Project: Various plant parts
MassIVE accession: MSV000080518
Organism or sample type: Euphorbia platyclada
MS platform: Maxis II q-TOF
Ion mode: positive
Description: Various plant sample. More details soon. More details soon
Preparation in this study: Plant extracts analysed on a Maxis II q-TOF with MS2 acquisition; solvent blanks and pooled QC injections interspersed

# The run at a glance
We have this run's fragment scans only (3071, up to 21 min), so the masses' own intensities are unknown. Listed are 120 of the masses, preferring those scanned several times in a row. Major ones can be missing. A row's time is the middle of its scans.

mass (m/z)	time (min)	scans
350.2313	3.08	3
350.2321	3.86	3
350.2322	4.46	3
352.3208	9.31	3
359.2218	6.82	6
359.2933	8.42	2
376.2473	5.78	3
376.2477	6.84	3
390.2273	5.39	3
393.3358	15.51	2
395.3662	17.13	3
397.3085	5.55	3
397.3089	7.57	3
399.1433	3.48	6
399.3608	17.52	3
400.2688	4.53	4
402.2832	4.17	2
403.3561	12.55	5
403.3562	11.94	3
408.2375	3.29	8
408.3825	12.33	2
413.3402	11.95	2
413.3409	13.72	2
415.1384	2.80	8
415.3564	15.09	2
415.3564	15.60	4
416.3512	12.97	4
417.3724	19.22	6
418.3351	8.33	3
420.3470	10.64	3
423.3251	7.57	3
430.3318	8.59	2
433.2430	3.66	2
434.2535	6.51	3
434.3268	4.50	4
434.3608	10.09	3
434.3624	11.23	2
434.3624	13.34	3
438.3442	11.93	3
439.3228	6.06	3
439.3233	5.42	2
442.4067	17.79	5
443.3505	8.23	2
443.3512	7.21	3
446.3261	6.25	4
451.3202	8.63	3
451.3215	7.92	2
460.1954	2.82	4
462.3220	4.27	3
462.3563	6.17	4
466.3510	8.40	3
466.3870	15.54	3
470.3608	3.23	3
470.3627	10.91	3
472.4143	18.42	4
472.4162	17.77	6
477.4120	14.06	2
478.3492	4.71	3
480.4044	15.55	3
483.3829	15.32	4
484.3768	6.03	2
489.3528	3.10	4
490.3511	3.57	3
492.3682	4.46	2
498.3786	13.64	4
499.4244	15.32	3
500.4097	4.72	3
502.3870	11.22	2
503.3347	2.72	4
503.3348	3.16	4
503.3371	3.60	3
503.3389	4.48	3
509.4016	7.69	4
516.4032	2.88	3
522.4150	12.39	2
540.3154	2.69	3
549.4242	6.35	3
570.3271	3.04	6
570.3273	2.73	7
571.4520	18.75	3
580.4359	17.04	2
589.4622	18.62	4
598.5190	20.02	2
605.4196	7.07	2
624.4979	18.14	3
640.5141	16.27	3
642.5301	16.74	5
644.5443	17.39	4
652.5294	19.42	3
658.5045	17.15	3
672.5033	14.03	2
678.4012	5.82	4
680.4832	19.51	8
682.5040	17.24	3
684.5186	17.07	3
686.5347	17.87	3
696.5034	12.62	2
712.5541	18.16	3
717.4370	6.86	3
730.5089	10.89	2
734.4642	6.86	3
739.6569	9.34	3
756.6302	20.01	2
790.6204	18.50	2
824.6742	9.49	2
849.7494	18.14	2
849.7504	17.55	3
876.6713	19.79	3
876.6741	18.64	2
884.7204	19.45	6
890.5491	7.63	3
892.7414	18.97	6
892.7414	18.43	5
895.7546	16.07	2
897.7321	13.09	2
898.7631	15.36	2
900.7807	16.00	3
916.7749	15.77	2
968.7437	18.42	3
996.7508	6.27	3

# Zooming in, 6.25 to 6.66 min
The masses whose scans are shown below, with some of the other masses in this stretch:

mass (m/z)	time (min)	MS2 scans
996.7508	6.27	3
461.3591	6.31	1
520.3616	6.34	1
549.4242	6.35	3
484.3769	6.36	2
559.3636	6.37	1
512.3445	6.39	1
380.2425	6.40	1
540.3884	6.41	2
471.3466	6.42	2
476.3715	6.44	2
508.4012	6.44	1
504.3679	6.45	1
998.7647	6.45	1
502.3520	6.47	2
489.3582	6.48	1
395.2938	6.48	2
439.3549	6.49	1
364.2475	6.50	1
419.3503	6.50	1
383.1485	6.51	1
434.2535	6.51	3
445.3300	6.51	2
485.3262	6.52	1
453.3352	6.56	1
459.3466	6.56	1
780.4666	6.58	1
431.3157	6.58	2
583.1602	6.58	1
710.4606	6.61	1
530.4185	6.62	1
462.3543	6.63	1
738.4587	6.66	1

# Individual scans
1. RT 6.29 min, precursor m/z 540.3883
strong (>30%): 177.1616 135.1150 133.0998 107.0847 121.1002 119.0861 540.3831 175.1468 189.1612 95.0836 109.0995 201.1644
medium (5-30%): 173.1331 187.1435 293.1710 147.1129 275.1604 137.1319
C30H54NO7+; most likely C30H50O7 as [M+NH4]+. No structure assigned. A better scan would help confirm this. Confidence 0.92.
Annotated peaks: 540.3831 C30H54NO7+ precursor | 293.1710 C17H25O4+ | 275.1604 C17H23O3+ | 201.1644 C15H21+ | 175.1468 C13H19+ | 173.1331 C13H17+ | 135.1150 C10H15+ | 119.0861 C9H11+ | 109.0995 C8H13+ | 107.0847 C8H11+ | 95.0836 C7H11+

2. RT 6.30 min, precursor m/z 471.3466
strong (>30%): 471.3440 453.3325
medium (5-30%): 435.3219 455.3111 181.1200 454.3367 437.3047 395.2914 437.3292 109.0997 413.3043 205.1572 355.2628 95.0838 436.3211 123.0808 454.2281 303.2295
C30H47O4+; most likely C30H46O4 as [M+H]+. No structure assigned. Confidence 0.71.
Annotated peaks: 471.3440 C30H47O4+ precursor | 455.3111 C29H43O4+ (CH4 lost) | 453.3325 C30H45O3+ (H2O lost) | 437.3047 C29H41O3+ | 435.3219 C30H43O2+ (2 H2O lost) | 413.3043 C27H41O3+ (C3H6O lost) | 395.2914 C27H39O2+ (C3H8O2 lost) | 355.2628 C24H35O2+ (C6H12O2 lost) | 303.2295 C20H31O2+ (C10H16O2 lost) | 205.1572 C14H21O+ | 181.1200 C11H17O2+ | 123.0808 C8H11O+ | 109.0997 C8H13+ | 95.0838 C7H11+

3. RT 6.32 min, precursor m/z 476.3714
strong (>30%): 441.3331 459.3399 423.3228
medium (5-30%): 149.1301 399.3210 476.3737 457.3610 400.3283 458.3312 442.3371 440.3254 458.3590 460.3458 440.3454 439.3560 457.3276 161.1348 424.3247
C29H50NO4+; most likely C29H46O4 as [M+NH4]+. No structure assigned. Confidence 0.91.
Annotated peaks: 476.3737 C29H50NO4+ precursor | 458.3590 C29H48NO3+ (H2O lost) | 441.3331 C29H45O3+ (H2O + NH3 lost) | 423.3228 C29H43O2+ (2 H2O + NH3 lost) | 399.3210 C27H43O2+ (C2H7NO2 lost)

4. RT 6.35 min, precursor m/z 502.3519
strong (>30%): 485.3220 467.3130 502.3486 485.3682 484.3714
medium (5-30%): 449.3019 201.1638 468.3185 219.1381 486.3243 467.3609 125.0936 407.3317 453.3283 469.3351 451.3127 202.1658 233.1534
Tentative composition C30H48NO5+. Confidence 0.59.
Annotated peaks: 502.3486 C30H48NO5+ precursor | 485.3220 C30H45O5+ (NH3 lost) | 467.3130 C30H43O4+ (H2O + NH3 lost) | 449.3019 C30H41O3+ (2 H2O + NH3 lost) | 407.3317 C29H43O+ (CH5NO4 lost) | 233.1534 C15H21O2+ | 219.1381 C14H19O2+ | 201.1638 C15H21+

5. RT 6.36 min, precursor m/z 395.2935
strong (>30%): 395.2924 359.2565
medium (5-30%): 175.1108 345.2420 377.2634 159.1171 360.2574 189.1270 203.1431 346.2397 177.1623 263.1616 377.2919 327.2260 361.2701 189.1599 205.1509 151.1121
Tentative composition C27H39O2+. A better scan would help confirm this.

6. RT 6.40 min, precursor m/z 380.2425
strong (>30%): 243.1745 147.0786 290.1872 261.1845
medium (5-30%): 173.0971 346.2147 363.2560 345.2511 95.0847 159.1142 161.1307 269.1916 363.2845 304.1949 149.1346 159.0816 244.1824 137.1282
Tentative composition C21H34NO5+. Confidence 0.75.
Annotated peaks: 269.1916 C19H25O+ | 261.1845 C17H25O2+ (C4H9NO3 lost) | 243.1745 C17H23O+ (C4H11NO4 lost) | 173.0971 C12H13O+ | 159.0816 C11H11O+ | 147.0786 C10H11O+ | 95.0847 C7H11+

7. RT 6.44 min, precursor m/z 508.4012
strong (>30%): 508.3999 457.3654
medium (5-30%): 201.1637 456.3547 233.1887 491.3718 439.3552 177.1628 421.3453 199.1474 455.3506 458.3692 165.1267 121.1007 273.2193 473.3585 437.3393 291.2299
C30H54NO5+; most likely C30H50O5 as [M+NH4]+. No structure assigned. Confidence 0.93.
Annotated peaks: 508.3999 C30H54NO5+ precursor | 491.3718 C30H51O5+ (NH3 lost) | 473.3585 C30H49O4+ (H2O + NH3 lost) | 455.3506 C30H47O3+ (2 H2O + NH3 lost) | 437.3393 C30H45O2+ | 291.2299 C19H31O2+ | 273.2193 C19H29O+ | 233.1887 C16H25O+ | 201.1637 C15H21+ | 199.1474 C15H19+ | 165.1267 C11H17O+

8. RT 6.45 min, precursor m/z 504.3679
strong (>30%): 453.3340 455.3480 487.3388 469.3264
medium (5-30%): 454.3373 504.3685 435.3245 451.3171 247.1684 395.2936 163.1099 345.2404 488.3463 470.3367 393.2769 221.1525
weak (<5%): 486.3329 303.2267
Tentative composition C30H50NO5+. A better scan would help confirm this.

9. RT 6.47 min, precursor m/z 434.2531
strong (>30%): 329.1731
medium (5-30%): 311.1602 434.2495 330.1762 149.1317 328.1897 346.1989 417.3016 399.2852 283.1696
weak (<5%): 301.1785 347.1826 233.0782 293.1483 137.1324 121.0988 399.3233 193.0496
Tentative composition C24H36NO6+. Confidence 0.82.
Annotated peaks: 434.2495 C24H36NO6+ precursor | 347.1826 C20H27O5+ (C4H9NO lost) | 346.1989 C20H28NO4+ (C4H8O2 lost) | 329.1731 C20H25O4+ (C4H11NO2 lost) | 328.1897 C20H26NO3+ (C4H10O3 lost) | 301.1785 C19H25O3+ (C5H11NO3 lost) | 283.1696 C19H23O2+ (C5H13NO4 lost) | 233.0782 C13H13O4+

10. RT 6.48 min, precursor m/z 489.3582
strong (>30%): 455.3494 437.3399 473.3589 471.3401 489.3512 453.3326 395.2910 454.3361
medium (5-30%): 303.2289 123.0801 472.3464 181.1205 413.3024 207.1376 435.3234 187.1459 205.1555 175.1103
The ion is C30H49O5+. Confidence 0.91.
Annotated peaks: 489.3512 C30H49O5+ precursor | 453.3326 C30H45O3+ (2 H2O lost) | 435.3234 C30H43O2+ (3 H2O lost) | 413.3024 C27H41O3+ (C3H8O2 lost) | 395.2910 C27H39O2+ | 303.2289 C20H31O2+ (C10H18O3 lost) | 207.1376 C13H19O2+ | 187.1459 C14H19+ | 181.1205 C11H17O2+ | 175.1103 C12H15O+ | 123.0801 C8H11O+

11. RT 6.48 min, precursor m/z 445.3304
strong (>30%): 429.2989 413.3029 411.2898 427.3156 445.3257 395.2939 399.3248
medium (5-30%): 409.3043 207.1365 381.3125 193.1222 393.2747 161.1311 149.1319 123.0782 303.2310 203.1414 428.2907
The ion is C28H45O4+. A better scan would help confirm this. Confidence 0.92.
Annotated peaks: 445.3257 C28H45O4+ precursor | 429.2989 C27H41O4+ (CH4 lost) | 427.3156 C28H43O3+ (H2O lost) | 413.3029 C27H41O3+ (CH4O lost) | 411.2898 C27H39O3+ | 399.3248 C27H43O2+ (CH2O2 lost) | 395.2939 C27H39O2+ | 393.2747 C27H37O2+ | 381.3125 C27H41O+ (CH2O2 + H2O lost) | 303.2310 C20H31O2+ (C8H14O2 lost) | 207.1365 C13H19O2+ | 203.1414 C14H19O+ | 193.1222 C12H17O2+

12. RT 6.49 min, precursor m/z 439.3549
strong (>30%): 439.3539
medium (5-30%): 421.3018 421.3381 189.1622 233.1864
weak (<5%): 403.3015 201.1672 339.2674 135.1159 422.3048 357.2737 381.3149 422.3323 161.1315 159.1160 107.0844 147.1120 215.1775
The ion is C30H47O2+. A better scan would help confirm this.

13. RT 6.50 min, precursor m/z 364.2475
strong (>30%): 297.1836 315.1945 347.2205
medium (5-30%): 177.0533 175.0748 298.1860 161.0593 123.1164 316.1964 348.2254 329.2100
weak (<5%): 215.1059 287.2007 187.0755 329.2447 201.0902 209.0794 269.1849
C21H34NO4+; most likely C21H30O4 as [M+NH4]+. No structure assigned. Confidence 0.99.
Annotated peaks: 347.2205 C21H31O4+ (NH3 lost) | 329.2100 C21H29O3+ (H2O + NH3 lost) | 315.1945 C20H27O3+ | 297.1836 C20H25O2+ | 287.2007 C19H27O2+ (C2H7NO2 lost) | 187.0755 C12H11O2+ | 177.0533 C10H9O3+ (C11H25NO lost) | 175.0748 C11H11O2+ (C10H23NO2 lost) | 161.0593 C10H9O2+ | 123.1164 C9H15+

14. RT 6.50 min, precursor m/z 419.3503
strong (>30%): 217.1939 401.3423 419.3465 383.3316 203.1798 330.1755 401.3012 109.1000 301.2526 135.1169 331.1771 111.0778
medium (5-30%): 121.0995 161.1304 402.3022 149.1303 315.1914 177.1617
The ion is C27H47O3+. A better scan would help confirm this. Confidence 0.92.
Annotated peaks: 419.3465 C27H47O3+ precursor | 401.3423 C27H45O2+ (H2O lost) | 383.3316 C27H43O+ (2 H2O lost) | 301.2526 C21H33O+ (C6H14O2 lost) | 135.1169 C10H15+ | 109.1000 C8H13+

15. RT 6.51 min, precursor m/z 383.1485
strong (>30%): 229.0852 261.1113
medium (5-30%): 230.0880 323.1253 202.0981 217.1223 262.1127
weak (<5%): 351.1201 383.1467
C22H23O6+; most likely C22H22O6 as [M+H]+. No structure assigned. Confidence 0.76.
Annotated peaks: 383.1467 C22H23O6+ precursor | 351.1201 C21H19O5+ (CH4O lost) | 323.1253 C20H19O4+ (C2H4O2 lost) | 261.1113 C15H17O4+ (C7H6O2 lost) | 229.0852 C14H13O3+ (C8H10O3 lost) | 217.1223 C14H17O2+ (C8H6O4 lost)

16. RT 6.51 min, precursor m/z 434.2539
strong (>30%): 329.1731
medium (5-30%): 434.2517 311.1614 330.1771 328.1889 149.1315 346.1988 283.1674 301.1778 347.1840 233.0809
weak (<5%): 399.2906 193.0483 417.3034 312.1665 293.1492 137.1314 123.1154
Tentative composition C24H36NO6+. Confidence 0.82.
Annotated peaks: 434.2517 C24H36NO6+ precursor | 347.1840 C20H27O5+ (C4H9NO lost) | 346.1988 C20H28NO4+ (C4H8O2 lost) | 329.1731 C20H25O4+ (C4H11NO2 lost) | 328.1889 C20H26NO3+ (C4H10O3 lost) | 301.1778 C19H25O3+ (C5H11NO3 lost) | 283.1674 C19H23O2+ (C5H13NO4 lost) | 233.0809 C13H13O4+ | 193.0483 C10H9O4+

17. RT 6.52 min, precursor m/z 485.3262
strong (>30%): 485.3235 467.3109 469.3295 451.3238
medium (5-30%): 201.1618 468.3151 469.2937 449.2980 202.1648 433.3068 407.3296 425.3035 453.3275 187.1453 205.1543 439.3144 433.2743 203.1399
Tentative composition C30H45O5+.

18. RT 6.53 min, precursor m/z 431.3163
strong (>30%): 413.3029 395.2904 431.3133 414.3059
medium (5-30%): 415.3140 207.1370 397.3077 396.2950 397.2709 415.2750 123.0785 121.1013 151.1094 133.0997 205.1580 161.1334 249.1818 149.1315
Tentative composition C27H43O4+. Confidence 0.72.
Annotated peaks: 431.3133 C27H43O4+ precursor | 413.3029 C27H41O3+ (H2O lost) | 397.2709 C26H37O3+ | 395.2904 C27H39O2+ (2 H2O lost) | 249.1818 C16H25O2+ (C11H18O2 lost) | 207.1370 C13H19O2+ | 205.1580 C14H21O+ | 123.0785 C8H11O+

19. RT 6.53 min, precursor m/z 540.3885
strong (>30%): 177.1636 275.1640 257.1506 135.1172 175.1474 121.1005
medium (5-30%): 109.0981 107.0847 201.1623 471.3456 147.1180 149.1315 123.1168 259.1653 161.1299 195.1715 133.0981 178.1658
C30H54NO7+; most likely C30H50O7 as [M+NH4]+. No structure assigned. A better scan would help confirm this. Confidence 0.83.
Annotated peaks: 275.1640 C17H23O3+ | 257.1506 C17H21O2+ | 201.1623 C15H21+ | 175.1474 C13H19+ | 147.1180 C11H15+ | 135.1172 C10H15+ | 123.1168 C9H15+ | 107.0847 C8H11+

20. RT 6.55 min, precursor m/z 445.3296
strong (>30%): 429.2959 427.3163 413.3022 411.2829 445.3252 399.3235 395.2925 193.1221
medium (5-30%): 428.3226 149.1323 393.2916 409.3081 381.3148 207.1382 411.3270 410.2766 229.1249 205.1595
Tentative composition C28H45O4+. A better scan would help confirm this. Confidence 0.88.
Annotated peaks: 445.3252 C28H45O4+ precursor | 429.2959 C27H41O4+ (CH4 lost) | 427.3163 C28H43O3+ (H2O lost) | 413.3022 C27H41O3+ (CH4O lost) | 409.3081 C28H41O2+ (2 H2O lost) | 399.3235 C27H43O2+ (CH2O2 lost) | 395.2925 C27H39O2+ | 381.3148 C27H41O+ (CH2O2 + H2O lost) | 207.1382 C13H19O2+ | 205.1595 C14H21O+ | 193.1221 C12H17O2+

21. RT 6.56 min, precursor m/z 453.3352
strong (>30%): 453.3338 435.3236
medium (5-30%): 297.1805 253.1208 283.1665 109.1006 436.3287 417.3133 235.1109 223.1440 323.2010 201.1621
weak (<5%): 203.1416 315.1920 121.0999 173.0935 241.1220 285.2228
Tentative composition C30H45O3+. Confidence 0.83.
Annotated peaks: 453.3338 C30H45O3+ precursor | 435.3236 C30H43O2+ (H2O lost) | 417.3133 C30H41O+ (2 H2O lost) | 323.2010 C22H27O2+ (C8H18O lost) | 315.1920 C20H27O3+ (C10H18 lost) | 285.2228 C20H29O+ (C10H16O2 lost) | 283.1665 C19H23O2+ (C11H22O lost) | 253.1208 C17H17O2+ | 241.1220 C16H17O2+ | 235.1109 C17H15O+ | 203.1416 C14H19O+ | 201.1621 C15H21+ | 109.1006 C8H13+

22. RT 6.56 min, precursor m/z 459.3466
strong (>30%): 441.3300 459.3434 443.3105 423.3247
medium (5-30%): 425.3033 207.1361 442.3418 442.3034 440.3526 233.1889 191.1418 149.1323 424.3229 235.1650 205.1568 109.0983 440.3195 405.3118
Tentative composition C29H47O4+. Confidence 0.79.
Annotated peaks: 459.3434 C29H47O4+ precursor | 443.3105 C28H43O4+ (CH4 lost) | 425.3033 C28H41O3+ | 423.3247 C29H43O2+ (2 H2O lost) | 405.3118 C29H41O+ (3 H2O lost) | 233.1889 C16H25O+ | 207.1361 C13H19O2+ | 205.1568 C14H21O+ | 191.1418 C13H19O+

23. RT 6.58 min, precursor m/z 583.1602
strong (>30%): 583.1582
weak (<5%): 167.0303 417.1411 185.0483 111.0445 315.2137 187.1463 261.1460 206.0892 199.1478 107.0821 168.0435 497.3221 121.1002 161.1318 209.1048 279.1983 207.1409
Ranked ion formulas (unconfirmed): C25H31N2O12S+ 0.11. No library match.

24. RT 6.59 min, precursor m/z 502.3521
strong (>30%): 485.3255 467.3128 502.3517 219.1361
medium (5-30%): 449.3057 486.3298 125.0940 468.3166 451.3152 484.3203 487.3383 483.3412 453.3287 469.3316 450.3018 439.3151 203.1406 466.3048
C30H48NO5+; most likely C30H44O5 as [M+NH4]+. No structure assigned. Confidence 0.82.
Annotated peaks: 502.3517 C30H48NO5+ precursor | 485.3255 C30H45O5+ (NH3 lost) | 467.3128 C30H43O4+ (H2O + NH3 lost) | 450.3018 C29H40NO3+ | 449.3057 C30H41O3+ (2 H2O + NH3 lost) | 439.3151 C29H43O3+ (CH5NO2 lost) | 219.1361 C14H19O2+ | 203.1406 C14H19O+ | 125.0940 C8H13O+

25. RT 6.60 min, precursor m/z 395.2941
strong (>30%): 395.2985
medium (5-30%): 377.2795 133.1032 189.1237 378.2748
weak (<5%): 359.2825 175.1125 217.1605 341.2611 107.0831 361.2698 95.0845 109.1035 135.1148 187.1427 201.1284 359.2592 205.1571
Tentative composition C27H39O2+.

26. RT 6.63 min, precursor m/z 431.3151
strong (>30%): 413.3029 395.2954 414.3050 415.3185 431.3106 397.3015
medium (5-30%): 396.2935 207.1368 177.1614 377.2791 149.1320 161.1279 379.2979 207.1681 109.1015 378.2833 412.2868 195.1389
Tentative composition C27H43O4+. Confidence 0.87.
Annotated peaks: 431.3106 C27H43O4+ precursor | 413.3029 C27H41O3+ (H2O lost) | 395.2954 C27H39O2+ (2 H2O lost) | 377.2791 C27H37O+ (3 H2O lost) | 207.1368 C13H19O2+ | 195.1389 C12H19O2+ | 109.1015 C8H13+

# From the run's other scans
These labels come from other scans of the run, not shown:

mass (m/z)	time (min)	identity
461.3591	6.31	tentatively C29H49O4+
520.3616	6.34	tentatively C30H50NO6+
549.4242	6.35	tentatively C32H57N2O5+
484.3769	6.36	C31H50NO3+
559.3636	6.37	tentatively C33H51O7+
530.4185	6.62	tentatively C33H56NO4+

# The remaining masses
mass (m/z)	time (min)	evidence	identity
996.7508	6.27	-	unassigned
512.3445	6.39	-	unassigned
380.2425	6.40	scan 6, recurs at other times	tentatively C21H34NO5+ (perhaps background, or a peak's tail)
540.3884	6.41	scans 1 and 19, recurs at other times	probably C30H50O7 [M+NH4]+ (perhaps background, or a peak's tail)
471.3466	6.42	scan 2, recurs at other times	probably C30H46O4 [M+H]+ (perhaps background, or a peak's tail)
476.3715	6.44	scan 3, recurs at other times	probably C29H46O4 [M+NH4]+ (perhaps background, or a peak's tail)
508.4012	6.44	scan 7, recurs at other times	probably C30H50O5 [M+NH4]+ (perhaps background, or a peak's tail)
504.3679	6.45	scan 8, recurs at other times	tentatively C30H50NO5+ (perhaps background, or a peak's tail)
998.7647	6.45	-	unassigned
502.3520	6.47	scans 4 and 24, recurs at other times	probably C30H44O5 [M+NH4]+ (perhaps background, or a peak's tail)
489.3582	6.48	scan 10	C30H49O5+
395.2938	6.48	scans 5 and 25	tentatively C27H39O2+
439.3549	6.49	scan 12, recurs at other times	probably C30H47O2+ (perhaps background, or a peak's tail)
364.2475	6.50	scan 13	probably C21H30O4 [M+NH4]+
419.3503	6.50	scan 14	probably C27H47O3+
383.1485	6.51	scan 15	probably C22H22O6 [M+H]+
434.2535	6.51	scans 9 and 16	tentatively C24H36NO6+
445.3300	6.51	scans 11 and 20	probably C28H45O4+
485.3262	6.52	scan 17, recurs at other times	tentatively C30H45O5+ (perhaps background, or a peak's tail)
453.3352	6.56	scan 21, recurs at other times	tentatively C30H45O3+ (perhaps background, or a peak's tail)
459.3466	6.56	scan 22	tentatively C29H47O4+
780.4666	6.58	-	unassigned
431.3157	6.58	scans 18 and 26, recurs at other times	tentatively C27H43O4+ (perhaps background, or a peak's tail)
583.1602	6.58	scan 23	unassigned
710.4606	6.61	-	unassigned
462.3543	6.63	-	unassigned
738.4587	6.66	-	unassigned